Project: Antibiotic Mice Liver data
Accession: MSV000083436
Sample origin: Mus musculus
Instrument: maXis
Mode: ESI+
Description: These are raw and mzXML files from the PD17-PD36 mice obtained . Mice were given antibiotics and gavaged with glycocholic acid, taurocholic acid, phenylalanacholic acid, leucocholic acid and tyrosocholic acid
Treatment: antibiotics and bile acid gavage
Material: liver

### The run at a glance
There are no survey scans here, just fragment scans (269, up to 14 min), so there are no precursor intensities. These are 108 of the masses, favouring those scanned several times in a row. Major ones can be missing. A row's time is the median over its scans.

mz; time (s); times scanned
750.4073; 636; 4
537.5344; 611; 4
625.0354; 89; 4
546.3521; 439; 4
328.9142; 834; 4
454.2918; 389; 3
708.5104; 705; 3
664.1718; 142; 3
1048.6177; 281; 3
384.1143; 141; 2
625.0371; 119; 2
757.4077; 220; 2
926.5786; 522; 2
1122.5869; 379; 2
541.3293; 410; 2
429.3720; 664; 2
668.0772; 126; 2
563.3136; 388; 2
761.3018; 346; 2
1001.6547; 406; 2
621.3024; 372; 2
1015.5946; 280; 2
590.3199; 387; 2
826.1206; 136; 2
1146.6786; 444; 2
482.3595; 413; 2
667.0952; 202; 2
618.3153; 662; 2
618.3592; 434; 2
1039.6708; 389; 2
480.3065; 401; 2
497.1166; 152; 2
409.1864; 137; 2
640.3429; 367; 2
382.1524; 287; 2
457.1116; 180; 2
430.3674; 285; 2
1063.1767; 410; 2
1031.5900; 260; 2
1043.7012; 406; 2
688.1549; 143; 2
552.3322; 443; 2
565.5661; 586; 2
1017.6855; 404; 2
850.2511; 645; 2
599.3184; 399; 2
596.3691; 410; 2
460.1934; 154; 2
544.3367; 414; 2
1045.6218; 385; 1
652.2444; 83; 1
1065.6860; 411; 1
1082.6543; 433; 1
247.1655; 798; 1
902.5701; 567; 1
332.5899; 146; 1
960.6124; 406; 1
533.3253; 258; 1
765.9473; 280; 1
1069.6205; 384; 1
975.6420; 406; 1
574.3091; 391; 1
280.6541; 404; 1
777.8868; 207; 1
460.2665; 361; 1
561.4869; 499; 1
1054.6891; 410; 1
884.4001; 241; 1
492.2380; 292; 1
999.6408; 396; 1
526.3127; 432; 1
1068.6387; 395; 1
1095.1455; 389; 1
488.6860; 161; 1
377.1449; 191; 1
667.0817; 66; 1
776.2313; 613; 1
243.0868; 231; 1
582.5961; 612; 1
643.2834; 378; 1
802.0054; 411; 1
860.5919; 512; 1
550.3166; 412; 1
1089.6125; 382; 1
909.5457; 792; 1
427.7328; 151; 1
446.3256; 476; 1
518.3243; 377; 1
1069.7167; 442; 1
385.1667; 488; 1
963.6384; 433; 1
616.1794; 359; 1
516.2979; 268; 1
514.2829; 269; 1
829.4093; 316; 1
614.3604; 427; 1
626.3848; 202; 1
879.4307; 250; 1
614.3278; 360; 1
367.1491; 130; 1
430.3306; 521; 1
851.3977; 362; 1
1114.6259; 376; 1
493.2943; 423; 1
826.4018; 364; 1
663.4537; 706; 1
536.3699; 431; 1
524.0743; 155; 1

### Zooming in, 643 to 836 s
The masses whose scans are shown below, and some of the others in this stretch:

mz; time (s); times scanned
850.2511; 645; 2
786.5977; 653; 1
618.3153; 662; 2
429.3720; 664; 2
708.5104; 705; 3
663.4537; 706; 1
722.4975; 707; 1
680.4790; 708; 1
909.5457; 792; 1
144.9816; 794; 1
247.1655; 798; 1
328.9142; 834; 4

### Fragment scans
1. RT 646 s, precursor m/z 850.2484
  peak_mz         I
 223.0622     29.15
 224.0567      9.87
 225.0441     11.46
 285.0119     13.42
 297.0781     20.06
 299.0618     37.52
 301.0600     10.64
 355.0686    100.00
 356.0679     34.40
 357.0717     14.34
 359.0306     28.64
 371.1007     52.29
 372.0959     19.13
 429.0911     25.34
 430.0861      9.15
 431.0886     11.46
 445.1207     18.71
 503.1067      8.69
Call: Reads as siloxane background ion.

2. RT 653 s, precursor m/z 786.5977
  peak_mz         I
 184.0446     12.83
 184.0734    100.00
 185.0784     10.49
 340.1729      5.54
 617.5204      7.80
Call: [M+H]+ of PC 36:2, C44H84NO8P (rule-based lipid annotation). Only the total of carbons and double bonds is known.

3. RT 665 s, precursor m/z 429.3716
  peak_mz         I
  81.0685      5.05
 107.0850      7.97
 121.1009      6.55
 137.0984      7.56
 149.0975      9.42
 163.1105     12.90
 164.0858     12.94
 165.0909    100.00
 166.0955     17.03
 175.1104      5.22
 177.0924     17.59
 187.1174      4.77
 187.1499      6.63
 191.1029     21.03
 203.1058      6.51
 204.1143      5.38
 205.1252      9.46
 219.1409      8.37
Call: Ion formula C29H49O2+; adduct and structure open. This scan alone may not settle the call.

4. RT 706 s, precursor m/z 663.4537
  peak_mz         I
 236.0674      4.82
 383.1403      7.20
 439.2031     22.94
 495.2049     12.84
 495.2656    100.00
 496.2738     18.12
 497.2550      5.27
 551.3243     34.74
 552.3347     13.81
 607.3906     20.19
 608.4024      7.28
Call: Fragments: 607.3906 C38H56O4P+, 551.3243 C34H48O4P+, 495.2656 C30H40O4P+, 439.2031 C26H32O4P+. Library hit: Tris(2,4-di-tert-butylphenyl)phosphate; C42H63O4P; [M+H]+; CC(C)(C)c1ccc(OP(=O)(Oc2ccc(C(C)(C)C)cc2C(C)(C)C)Oc2ccc(C(C)(C)C)cc2C(C)(C)C)c(C(C)(C)C)c1. Regioisomers cannot be ruled out by MS2. Belongs to Organic phosphoric acids and derivatives.

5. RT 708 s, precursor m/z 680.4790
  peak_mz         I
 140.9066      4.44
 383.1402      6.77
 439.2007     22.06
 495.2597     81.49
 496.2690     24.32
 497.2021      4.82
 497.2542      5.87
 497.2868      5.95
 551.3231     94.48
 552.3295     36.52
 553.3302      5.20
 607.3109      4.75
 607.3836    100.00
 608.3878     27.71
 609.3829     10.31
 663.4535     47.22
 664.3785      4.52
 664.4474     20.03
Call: Elutes with scan 4, and together they fit one molecule, C42H63O4P, as [M+H]+ there and [M+NH4]+ here. That would make the ion C42H67NO4P+.

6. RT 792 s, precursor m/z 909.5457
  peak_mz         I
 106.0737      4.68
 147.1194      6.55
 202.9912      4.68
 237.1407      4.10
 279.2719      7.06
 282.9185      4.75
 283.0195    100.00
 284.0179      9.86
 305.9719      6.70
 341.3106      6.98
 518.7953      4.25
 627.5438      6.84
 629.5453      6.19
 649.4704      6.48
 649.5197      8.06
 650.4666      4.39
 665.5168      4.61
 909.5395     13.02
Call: C47H83NaO13P+; most likely C47H83O13P as [M+Na]+. No structure assigned. Likely class: Glycerophospholipids.

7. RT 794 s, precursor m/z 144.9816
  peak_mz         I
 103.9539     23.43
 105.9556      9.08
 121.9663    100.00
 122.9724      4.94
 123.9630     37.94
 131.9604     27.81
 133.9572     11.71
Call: Reads as inorganic or metal-containing ion.

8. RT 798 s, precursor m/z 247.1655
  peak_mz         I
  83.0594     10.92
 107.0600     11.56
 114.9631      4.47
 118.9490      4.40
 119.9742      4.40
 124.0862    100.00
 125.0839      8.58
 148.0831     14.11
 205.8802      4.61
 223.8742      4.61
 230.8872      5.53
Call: Tentative composition C12H19N6+. The call may need more than this one scan.

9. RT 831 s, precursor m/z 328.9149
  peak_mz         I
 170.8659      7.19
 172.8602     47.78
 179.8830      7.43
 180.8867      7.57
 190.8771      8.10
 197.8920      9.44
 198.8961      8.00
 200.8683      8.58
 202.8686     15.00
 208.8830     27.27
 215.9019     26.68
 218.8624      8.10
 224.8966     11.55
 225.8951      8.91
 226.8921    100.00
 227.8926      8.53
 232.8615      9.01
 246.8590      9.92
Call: Reads as inorganic or metal-containing ion.

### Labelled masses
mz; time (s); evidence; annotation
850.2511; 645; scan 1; probably a siloxane background ion
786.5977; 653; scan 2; PC 36:2, C44H84NO8P [M+H]+
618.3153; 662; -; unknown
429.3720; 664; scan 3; probably C29H49O2+
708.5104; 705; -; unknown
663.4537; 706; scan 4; putatively Tris(2,4-di-tert-butylphenyl)phosphate, C42H63O4P [M+H]+, usually a lab contaminant
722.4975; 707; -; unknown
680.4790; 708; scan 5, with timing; probably [M+NH4]+ of the molecule that gives 663.4537 (putatively Tris(2,4-di-tert-butylphenyl)phosphate), usually a lab contaminant
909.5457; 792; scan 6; probably C47H83O13P [M+Na]+
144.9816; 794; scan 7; probably an inorganic or metal-containing ion
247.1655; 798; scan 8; tentatively C12H19N6+
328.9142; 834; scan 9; probably an inorganic or metal-containing ion

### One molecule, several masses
- At 706 s, 2 masses probably come from one molecule, putatively Tris(2,4-di-tert-butylphenyl)phosphate (C42H63O4P), usually a lab contaminant: 663.4537 [M+H]+ and 680.4790 [M+NH4]+.